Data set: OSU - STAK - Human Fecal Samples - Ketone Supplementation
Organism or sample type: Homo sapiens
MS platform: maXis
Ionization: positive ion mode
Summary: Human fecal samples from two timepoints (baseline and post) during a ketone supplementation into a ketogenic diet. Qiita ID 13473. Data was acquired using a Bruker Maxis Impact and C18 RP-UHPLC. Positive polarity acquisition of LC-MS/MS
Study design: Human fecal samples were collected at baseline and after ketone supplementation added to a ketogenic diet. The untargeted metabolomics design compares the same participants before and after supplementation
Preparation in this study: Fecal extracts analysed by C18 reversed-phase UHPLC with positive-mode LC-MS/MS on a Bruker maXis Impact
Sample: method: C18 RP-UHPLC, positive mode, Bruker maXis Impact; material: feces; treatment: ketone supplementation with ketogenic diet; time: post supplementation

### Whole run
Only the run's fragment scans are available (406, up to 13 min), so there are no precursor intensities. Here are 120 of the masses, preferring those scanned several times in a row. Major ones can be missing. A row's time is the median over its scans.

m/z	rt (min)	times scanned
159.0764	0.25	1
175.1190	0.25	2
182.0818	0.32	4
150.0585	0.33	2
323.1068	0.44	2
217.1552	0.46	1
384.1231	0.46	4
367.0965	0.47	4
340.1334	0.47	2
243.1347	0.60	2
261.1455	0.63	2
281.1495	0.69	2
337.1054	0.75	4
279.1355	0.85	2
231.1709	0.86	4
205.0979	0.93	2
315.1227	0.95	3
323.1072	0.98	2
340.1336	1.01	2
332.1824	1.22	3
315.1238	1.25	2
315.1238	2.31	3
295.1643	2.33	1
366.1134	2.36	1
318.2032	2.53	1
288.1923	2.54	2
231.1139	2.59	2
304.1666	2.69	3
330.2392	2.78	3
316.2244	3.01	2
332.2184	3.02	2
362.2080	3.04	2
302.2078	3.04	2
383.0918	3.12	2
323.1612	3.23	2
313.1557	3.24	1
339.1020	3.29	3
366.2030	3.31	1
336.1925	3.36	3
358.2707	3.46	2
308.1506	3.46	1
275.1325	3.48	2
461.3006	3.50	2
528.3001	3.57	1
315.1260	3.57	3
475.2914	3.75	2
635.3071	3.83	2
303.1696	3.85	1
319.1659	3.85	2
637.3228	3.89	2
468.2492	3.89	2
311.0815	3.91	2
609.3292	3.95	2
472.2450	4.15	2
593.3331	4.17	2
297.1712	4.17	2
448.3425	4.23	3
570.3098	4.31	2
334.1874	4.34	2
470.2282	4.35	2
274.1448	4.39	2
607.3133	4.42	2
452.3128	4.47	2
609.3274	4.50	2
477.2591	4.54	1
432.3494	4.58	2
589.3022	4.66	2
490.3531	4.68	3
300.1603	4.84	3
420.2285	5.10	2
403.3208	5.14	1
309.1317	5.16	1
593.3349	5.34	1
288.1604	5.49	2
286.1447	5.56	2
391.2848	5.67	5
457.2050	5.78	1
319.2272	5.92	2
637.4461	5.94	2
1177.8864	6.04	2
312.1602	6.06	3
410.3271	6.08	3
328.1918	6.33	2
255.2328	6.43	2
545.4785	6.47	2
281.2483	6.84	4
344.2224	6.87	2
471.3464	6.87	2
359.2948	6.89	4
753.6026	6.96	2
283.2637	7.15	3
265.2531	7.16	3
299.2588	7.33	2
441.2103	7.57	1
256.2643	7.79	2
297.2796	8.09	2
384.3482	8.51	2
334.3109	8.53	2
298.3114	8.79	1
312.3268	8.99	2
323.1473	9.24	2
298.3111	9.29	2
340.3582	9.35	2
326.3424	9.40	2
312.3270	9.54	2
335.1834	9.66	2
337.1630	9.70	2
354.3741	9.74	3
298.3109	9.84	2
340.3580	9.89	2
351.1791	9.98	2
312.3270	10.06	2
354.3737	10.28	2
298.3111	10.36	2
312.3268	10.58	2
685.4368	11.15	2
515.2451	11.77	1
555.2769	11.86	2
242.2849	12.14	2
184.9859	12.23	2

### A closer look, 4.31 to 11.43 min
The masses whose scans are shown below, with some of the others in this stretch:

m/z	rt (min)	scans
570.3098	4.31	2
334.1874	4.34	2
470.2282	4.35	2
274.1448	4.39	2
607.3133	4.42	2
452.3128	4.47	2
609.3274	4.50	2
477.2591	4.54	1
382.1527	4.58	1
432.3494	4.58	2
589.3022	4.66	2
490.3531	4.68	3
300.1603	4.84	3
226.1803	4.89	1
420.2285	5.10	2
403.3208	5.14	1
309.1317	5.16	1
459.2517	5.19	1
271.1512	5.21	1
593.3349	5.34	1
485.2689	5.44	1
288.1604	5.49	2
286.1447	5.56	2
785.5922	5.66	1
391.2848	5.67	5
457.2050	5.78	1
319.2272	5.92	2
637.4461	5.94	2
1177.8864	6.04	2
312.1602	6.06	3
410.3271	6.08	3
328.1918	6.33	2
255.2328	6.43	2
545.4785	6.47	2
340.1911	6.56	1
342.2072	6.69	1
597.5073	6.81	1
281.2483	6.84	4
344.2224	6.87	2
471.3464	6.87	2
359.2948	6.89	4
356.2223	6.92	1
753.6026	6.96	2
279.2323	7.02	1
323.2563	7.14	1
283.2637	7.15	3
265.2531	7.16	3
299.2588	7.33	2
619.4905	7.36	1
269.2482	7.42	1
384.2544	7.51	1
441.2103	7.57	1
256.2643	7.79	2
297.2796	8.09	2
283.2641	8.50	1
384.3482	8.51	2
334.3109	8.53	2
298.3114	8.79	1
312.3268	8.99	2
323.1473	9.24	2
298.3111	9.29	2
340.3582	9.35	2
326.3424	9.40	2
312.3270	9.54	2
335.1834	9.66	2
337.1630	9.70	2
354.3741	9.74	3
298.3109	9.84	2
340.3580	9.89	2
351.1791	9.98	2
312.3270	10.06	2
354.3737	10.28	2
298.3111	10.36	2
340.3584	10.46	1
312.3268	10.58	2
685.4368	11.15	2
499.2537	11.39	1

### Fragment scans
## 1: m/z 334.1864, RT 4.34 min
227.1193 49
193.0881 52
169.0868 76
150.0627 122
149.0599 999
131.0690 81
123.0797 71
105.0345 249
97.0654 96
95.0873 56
Tentative composition C15H28NO7+. This spectrum alone may not be enough to confirm it. Confidence 0.71.

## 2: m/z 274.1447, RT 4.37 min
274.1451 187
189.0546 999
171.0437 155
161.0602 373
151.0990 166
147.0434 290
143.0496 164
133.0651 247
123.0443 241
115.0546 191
Tentatively O=C(C=CC=Cc1ccc(O)c(O)c1)N1CCCCC1 (C16H19NO3, [M+H]+). Confidence 0.65.
Chance of each structure for C16H19NO3 [M+H]+:
  65% O=C(C=CC=Cc1ccc(O)c(O)c1)N1CCCCC1
  3% O=C(C=CC=Cc1cccc(O)c1O)N1CCCCC1 (in silico)
  32% not listed

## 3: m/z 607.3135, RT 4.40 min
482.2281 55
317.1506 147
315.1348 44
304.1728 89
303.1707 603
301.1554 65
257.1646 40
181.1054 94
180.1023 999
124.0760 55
Assigned product ions: 317.1506 C17H21N2O4+, 303.1707 C17H23N2O3+, 301.1554 C17H21N2O3+, 180.1023 C10H14NO2+. Ion C33H43N4O7+, likely [M+H]+ of C33H42N4O7; structure open. Confidence 0.88. Likely class: Tetrapyrroles and derivatives.

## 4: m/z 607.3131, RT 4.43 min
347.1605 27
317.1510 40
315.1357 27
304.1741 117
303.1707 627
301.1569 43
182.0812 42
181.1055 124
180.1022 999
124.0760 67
Tentative composition C33H43N4O7+. Confidence 0.89. Likely class: Tetrapyrroles and derivatives.

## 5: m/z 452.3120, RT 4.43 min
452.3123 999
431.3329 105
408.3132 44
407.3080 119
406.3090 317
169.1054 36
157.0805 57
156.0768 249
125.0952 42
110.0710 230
Fragments: 156.0768 C6H10N3O2+, 125.0952 C8H13O+, 110.0710 C5H8N3+. Tentative composition C24H42N3O5+.

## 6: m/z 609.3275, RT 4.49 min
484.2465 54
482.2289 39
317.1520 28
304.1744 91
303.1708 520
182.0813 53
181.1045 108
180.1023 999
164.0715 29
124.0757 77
Fragments: 303.1708 C17H23N2O3+, 182.0813 C9H12NO3+, 180.1023 C10H14NO2+, 124.0757 C7H10NO+. Ion C33H45N4O7+, likely [M+H]+ of C33H44N4O7; structure open. Confidence 0.87. Likely class: Tetrapyrroles and derivatives.

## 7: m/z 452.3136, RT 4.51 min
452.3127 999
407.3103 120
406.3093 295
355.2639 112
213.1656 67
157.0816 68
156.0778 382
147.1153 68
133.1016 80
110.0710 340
Tentative composition C24H42N3O5+. Confidence 0.59.
Chance of each structure for C24H41N3O5 [M+H]+:
  12% O=C(O)CCCCCCCCCCCCCCCCC(=O)NC(Cc1cnc[nH]1)C(=O)O (in silico)
  88% not listed

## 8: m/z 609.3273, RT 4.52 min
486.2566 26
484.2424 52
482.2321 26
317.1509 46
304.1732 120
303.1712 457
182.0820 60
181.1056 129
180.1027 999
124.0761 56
Ion C33H45N4O7+, likely [M+H]+ of C33H44N4O7; structure open. Confidence 0.87. Likely class: Tetrapyrroles and derivatives.

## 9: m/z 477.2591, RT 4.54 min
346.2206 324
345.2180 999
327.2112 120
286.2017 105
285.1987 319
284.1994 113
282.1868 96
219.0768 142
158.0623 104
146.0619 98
Fragments: 345.2180 C20H29N2O3+, 327.2112 C13H31N2O7+, 284.1994 C19H26NO+, 282.1868 C19H24NO+, 219.0768 C11H11N2O3+. Ion C25H37N2O7+, likely [M+H]+ of C25H36N2O7; structure open. Confidence 0.82.

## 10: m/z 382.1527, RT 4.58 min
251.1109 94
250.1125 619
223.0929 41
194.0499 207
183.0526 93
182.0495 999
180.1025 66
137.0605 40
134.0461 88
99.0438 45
Ion C16H24N5O4S+, likely [M+H]+ of C16H23N5O4S; structure open. Confidence 0.71.
Chance of each structure for C16H23N5O4S [M+H]+:
  24% CSc1nc(NCC=C(C)C)c2ncn(C3OC(CO)C(O)C3O)c2n1
  14% C=C(C)CCNc1nc(SC)nc2c1ncn2C1OC(CO)C(O)C1O
  3% CSc1nc(NC=CC(C)C)c2ncn(C3OC(CO)C(O)C3O)c2n1
  59% not listed

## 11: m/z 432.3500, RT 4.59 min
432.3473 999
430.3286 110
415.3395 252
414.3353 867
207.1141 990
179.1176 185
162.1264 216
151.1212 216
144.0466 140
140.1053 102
Ion formula C27H46NO3+; adduct and structure open. This scan alone may not settle the call.

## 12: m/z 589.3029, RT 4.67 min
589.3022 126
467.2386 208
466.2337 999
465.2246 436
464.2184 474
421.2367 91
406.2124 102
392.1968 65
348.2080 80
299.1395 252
Ion C33H41N4O6+, likely [M+H]+ of C33H40N4O6; structure open. Confidence 0.86. Likely class: Tetrapyrroles and derivatives.
Chance of each structure for C33H40N4O6 [M+H]+:
  13% CC=C1C(=CC2=NC(=Cc3[nH]c(CC4NC(=O)C(CC)=C4C)c(C)c3CCC(=O)O)C(CCC(=O)O)=C2C)NC(=O)C1C (in silico)
  87% not listed

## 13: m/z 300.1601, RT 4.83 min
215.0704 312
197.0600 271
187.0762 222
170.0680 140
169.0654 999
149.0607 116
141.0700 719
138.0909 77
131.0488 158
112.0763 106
Assigned product ions: 215.0704 C13H11O3+, 197.0600 C13H9O2+, 187.0762 C12H11O2+, 169.0654 C12H9O+, 141.0700 C11H9+, 131.0488 C9H7O+. Tentatively O=C(C=CC=CC=Cc1ccc(O)c(O)c1)N1CCCCC1 (C18H21NO3, [M+H]+). Confidence 0.69.
Chance of each structure for C18H21NO3 [M+H]+:
  69% O=C(C=CC=CC=Cc1ccc(O)c(O)c1)N1CCCCC1
  31% not listed

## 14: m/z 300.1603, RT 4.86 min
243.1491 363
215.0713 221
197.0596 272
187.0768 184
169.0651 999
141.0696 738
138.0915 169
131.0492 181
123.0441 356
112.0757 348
Tentatively O=C(C=CC=CC=Cc1ccc(O)c(O)c1)N1CCCCC1 (C18H21NO3, [M+H]+). Confidence 0.66.
Chance of each structure for C18H21NO3 [M+H]+:
  66% O=C(C=CC=CC=Cc1ccc(O)c(O)c1)N1CCCCC1
  34% not listed

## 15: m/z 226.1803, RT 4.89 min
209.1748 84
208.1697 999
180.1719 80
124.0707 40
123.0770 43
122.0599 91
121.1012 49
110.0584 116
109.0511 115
Neutral losses: H2O to 208.1697. Tentative composition C13H24NO2+. This spectrum alone may not be enough to confirm it. Confidence 0.83.

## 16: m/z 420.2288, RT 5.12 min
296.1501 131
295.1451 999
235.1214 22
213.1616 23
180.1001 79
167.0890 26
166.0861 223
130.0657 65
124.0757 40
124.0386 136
Assigned product ions: 295.1451 C18H19N2O2+, 166.0861 C9H12NO2+, 124.0386 C6H6NO2+. Tentative composition C25H30N3O3+. Confidence 0.61.

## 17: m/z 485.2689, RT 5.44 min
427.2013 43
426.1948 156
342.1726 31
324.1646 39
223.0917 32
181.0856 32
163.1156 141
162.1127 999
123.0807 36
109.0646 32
Neutral losses: C3H9N to 426.1948. Fragments with one fitting formula: 162.1127 C7H16NO3+.

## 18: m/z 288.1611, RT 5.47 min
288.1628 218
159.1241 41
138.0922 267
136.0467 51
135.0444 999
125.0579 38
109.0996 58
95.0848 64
Likely Piperanine, O=C(C=CCCc1ccc2c(c1)OCO2)N1CCCCC1 (C17H21NO3, [M+H]+). Confidence 0.83. Likely class: Benzodioxoles.
Chance of each structure for C17H21NO3 [M+H]+:
  83% Piperanine, O=C(C=CCCc1ccc2c(c1)OCO2)N1CCCCC1
  17% not listed

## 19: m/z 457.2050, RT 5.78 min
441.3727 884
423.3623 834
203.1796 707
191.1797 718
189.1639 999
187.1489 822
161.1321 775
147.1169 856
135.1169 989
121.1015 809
Fragments with one fitting formula: 161.1321 C12H17+, 147.1169 C11H15+, 135.1169 C10H15+, 121.1015 C9H13+.

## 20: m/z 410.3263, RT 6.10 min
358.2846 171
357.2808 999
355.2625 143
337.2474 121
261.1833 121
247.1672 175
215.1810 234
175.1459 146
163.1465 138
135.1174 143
Ion C24H44NO4+, likely [M+NH4]+ of C24H40O4; structure open. Confidence 0.84. Likely class: Steroids and steroid derivatives. This scan alone may not settle the call.
Chance of each structure for C24H40O4 [M+NH4]+:
  25% Deoxycholic acid, CC(CCC(=O)O)C1CCC2C3CCC4CC(O)CCC4(C)C3CC(O)C12C
  6% Avideoxycholic acid, CC(CCC(=O)O)C1C(O)CC2C3CCC4CC(O)CCC4(C)C3CCC21C
  5% Hyodeoxycholic acid, CC(CCC(=O)O)C1CCC2C3CC(O)C4CC(O)CCC4(C)C3CCC12C
  5% CC(CCC(=O)O)C1CCC2C3CCC4CC(O)CCC4(C)C3C(O)CC12C
  59% not listed

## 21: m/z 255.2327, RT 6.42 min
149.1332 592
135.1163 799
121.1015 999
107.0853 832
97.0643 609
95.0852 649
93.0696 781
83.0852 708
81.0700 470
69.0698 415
Ion formula C16H31O2+; adduct and structure open. Confidence 1.00. Likely class: Fatty Acyls.

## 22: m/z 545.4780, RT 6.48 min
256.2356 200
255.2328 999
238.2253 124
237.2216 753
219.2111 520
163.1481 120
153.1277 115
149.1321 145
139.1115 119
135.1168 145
Assigned ions: 255.2328 C16H31O2+, 237.2216 C16H29O+, 219.2111 C16H27+, 163.1481 C12H19+, 149.1321 C11H17+, 135.1168 C10H15+. Ion formula C32H65O6+; adduct and structure open. Confidence 0.99. Likely class: Fatty Acyls.

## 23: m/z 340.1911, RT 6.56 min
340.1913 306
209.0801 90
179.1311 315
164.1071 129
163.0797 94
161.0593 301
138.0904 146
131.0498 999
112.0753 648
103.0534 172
Ion formula C21H26NO3+; adduct and structure open. Confidence 0.99. Likely class: Benzodioxoles.

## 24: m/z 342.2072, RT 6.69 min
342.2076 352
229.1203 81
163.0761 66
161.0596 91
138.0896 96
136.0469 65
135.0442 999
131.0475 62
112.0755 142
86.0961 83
Assigned product ions: 161.0596 C10H9O2+, 135.0442 C8H7O2+, 112.0755 C6H10NO+. Ion formula C21H28NO3+; adduct and structure open. Confidence 1.00. Likely class: Benzodioxoles.

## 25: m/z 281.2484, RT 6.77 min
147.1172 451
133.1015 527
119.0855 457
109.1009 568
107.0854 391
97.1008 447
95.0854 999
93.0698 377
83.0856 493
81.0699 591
Ion formula C18H33O2+; adduct and structure open. Confidence 1.00. Likely class: Fatty Acyls.

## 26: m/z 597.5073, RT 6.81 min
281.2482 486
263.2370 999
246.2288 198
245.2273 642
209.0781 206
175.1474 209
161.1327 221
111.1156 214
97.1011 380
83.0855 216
Assigned product ions: 281.2482 C18H33O2+, 263.2370 C18H31O+, 245.2273 C18H29+, 97.1011 C7H13+. Ion formula C36H69O6+; adduct and structure open. Confidence 0.99. Likely class: Fatty Acyls.

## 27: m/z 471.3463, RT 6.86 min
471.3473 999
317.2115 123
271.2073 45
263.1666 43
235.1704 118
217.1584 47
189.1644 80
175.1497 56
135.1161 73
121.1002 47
Assigned ions: 317.2115 C20H29O3+, 235.1704 C15H23O2+. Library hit: enoxolone; C30H46O4; [M+H]+; CC1(C(=O)O)CCC2(C)CCC3(C)C(=CC(=O)C4C5(C)CCC(O)C(C)(C)C5CCC43C)C2C1. Ambiguous: CC1(C(=O)O)CCC2(C)CCC3(C)C(=C2C1)CC(=O)C1C2(C)CCC(O)C(C)(C)C2CCC13C fits too. Compound class: Prenol lipids.

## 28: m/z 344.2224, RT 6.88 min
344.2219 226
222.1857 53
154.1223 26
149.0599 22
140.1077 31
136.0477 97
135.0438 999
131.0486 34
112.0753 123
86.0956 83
Putatively Piperolein B (C21H29NO3, [M+H]+): O=C(CCCCCCC=Cc1ccc2c(c1)OCO2)N1CCCCC1. Compound class: Organoheterocyclic compounds > Benzodioxoles.

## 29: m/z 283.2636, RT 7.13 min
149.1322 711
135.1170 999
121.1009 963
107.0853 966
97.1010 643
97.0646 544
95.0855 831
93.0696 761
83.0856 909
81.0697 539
Ion formula C18H35O2+; adduct and structure open. Confidence 1.00. Likely class: Fatty Acyls.

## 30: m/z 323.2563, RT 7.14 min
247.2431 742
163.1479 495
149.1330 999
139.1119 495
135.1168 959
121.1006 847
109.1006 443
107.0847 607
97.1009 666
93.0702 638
Tentative composition C18H36NaO3+. Confidence 0.75.
Chance of each structure for C18H36O3 [M+Na]+:
  24% 18-hydroxyoctadecanoic acid, O=C(O)CCCCCCCCCCCCCCCCCO
  11% 10(S)-Hydroxyoctadecanoic acid, CCCCCCCCC(O)CCCCCCCCC(=O)O
  4% 9-hydroxy-octadecanoate, CCCCCCCCCC(O)CCCCCCCC(=O)O
  4% 11-Hydroxystearic acid, CCCCCCCC(O)CCCCCCCCCC(=O)O
  57% not listed

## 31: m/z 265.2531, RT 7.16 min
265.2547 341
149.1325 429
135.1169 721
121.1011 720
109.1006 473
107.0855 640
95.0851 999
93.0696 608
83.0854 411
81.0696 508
Ion formula C18H33O+; adduct and structure open. Confidence 1.00.

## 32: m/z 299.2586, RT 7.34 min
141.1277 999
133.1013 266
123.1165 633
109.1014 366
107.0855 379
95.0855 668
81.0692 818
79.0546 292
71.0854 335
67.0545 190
Tentatively 10-Oxooctadecanoic acid, CCCCCCCCC(=O)CCCCCCCCC(=O)O (C18H34O3, [M+H]+). Confidence 0.65. Likely class: Fatty Acyls.
Chance of each structure for C18H34O3 [M+H]+:
  65% 10-Oxooctadecanoic acid, CCCCCCCCC(=O)CCCCCCCCC(=O)O
  35% not listed

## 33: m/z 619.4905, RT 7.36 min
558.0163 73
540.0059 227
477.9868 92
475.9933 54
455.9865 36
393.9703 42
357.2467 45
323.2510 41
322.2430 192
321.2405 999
Appears at about the same time as scan 32, and the two masses fit one molecule, C18H34O3, as [M+H]+ there and [2M+Na]+ here. That would make the ion C36H68NaO6+.

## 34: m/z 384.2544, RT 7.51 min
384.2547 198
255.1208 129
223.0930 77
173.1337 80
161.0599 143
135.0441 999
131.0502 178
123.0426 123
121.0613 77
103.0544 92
Ion formula C24H34NO3+; adduct and structure open. Confidence 0.97. Likely class: Benzodioxoles. This scan alone may not settle the call.

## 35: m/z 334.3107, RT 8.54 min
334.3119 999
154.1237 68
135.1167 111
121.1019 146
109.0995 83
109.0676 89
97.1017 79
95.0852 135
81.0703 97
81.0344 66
Tentative composition C22H40NO+. Confidence 0.78.

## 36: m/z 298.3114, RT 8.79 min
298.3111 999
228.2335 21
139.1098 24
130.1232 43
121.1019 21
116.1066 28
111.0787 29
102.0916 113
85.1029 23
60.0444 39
Fragment formulas: 130.1232 C7H16NO+, 102.0916 C5H12NO+, 60.0444 C2H6NO+. Ion formula C19H40NO+; adduct and structure open. Confidence 0.95.

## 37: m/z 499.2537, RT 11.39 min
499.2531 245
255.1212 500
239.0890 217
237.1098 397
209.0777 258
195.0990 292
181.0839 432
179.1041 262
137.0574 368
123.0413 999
Ranked ion formulas (unconfirmed): C23H40NaO10+ 0.09.

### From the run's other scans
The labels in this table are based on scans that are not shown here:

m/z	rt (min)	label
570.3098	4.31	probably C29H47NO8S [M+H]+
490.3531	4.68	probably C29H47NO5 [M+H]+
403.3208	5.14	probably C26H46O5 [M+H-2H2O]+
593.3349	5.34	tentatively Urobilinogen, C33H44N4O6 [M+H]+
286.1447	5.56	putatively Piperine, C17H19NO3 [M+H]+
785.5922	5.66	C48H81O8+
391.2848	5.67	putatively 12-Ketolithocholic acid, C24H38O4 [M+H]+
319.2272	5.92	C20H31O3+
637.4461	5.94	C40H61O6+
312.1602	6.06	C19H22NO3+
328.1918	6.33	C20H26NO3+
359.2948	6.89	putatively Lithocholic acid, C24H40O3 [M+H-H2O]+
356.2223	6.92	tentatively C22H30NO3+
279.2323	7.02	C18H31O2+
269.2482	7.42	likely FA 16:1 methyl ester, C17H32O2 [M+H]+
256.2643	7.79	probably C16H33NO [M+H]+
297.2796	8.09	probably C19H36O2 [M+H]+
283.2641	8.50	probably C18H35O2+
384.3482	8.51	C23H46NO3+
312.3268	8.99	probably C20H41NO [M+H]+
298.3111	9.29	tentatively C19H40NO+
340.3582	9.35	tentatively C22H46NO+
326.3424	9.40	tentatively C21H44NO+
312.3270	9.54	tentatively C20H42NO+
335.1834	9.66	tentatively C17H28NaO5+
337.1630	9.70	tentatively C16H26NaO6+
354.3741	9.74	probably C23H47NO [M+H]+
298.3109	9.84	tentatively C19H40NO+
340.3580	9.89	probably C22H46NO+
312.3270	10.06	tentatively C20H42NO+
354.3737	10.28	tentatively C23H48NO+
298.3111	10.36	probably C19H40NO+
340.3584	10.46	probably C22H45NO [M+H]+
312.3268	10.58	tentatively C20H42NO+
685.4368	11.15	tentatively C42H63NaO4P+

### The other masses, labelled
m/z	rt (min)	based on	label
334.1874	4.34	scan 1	tentatively C15H28NO7+
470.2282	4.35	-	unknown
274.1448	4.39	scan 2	tentatively O=C(C=CC=Cc1ccc(O)c(O)c1)N1CCCCC1, C16H19NO3 [M+H]+
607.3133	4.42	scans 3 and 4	probably C33H42N4O7 [M+H]+
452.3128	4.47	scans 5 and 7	tentatively C24H42N3O5+
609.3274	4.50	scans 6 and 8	probably C33H44N4O7 [M+H]+
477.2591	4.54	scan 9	probably C25H36N2O7 [M+H]+
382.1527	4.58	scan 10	probably C16H23N5O4S [M+H]+
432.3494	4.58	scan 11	probably C27H46NO3+
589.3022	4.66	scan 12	probably C33H40N4O6 [M+H]+
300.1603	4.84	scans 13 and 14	tentatively O=C(C=CC=CC=Cc1ccc(O)c(O)c1)N1CCCCC1, C18H21NO3 [M+H]+
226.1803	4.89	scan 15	tentatively C13H24NO2+
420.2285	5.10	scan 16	tentatively C25H30N3O3+
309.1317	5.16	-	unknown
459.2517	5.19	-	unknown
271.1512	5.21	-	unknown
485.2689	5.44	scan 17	unknown
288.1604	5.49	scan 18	likely Piperanine, C17H21NO3 [M+H]+
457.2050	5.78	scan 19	unknown
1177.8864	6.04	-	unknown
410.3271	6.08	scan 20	probably C24H40O4 [M+NH4]+
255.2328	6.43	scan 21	C16H31O2+
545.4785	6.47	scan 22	C32H65O6+
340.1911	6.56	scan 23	C21H26NO3+
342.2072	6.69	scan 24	C21H28NO3+
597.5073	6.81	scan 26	C36H69O6+
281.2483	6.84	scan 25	C18H33O2+
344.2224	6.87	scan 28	putatively Piperolein B, C21H29NO3 [M+H]+
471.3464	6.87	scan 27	putatively enoxolone or an isomer, C30H46O4 [M+H]+
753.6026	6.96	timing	probably [2M+H]+ of the molecule that gives 359.2948 (putatively Lithocholic acid)
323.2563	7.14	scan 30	tentatively C18H36NaO3+
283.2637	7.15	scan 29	C18H35O2+
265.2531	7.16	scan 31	C18H33O+
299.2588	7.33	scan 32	tentatively 10-Oxooctadecanoic acid, C18H34O3 [M+H]+
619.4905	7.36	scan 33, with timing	probably [2M+Na]+ of the molecule that gives 299.2588 (tentatively 10-Oxooctadecanoic acid)
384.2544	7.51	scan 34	probably C24H34NO3+
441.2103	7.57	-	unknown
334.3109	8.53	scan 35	tentatively C22H40NO+
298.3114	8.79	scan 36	C19H40NO+
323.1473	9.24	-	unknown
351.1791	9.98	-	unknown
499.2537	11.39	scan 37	unknown

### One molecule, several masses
- At 6.89 min, 2 masses probably come from one molecule, putatively Lithocholic acid (C24H40O3): 359.2948 [M+H-H2O]+ and 753.6026 [2M+H]+.
- At 7.33 min, 2 masses probably come from one molecule, tentatively 10-Oxooctadecanoic acid (C18H34O3): 299.2588 [M+H]+ and 619.4905 [2M+Na]+.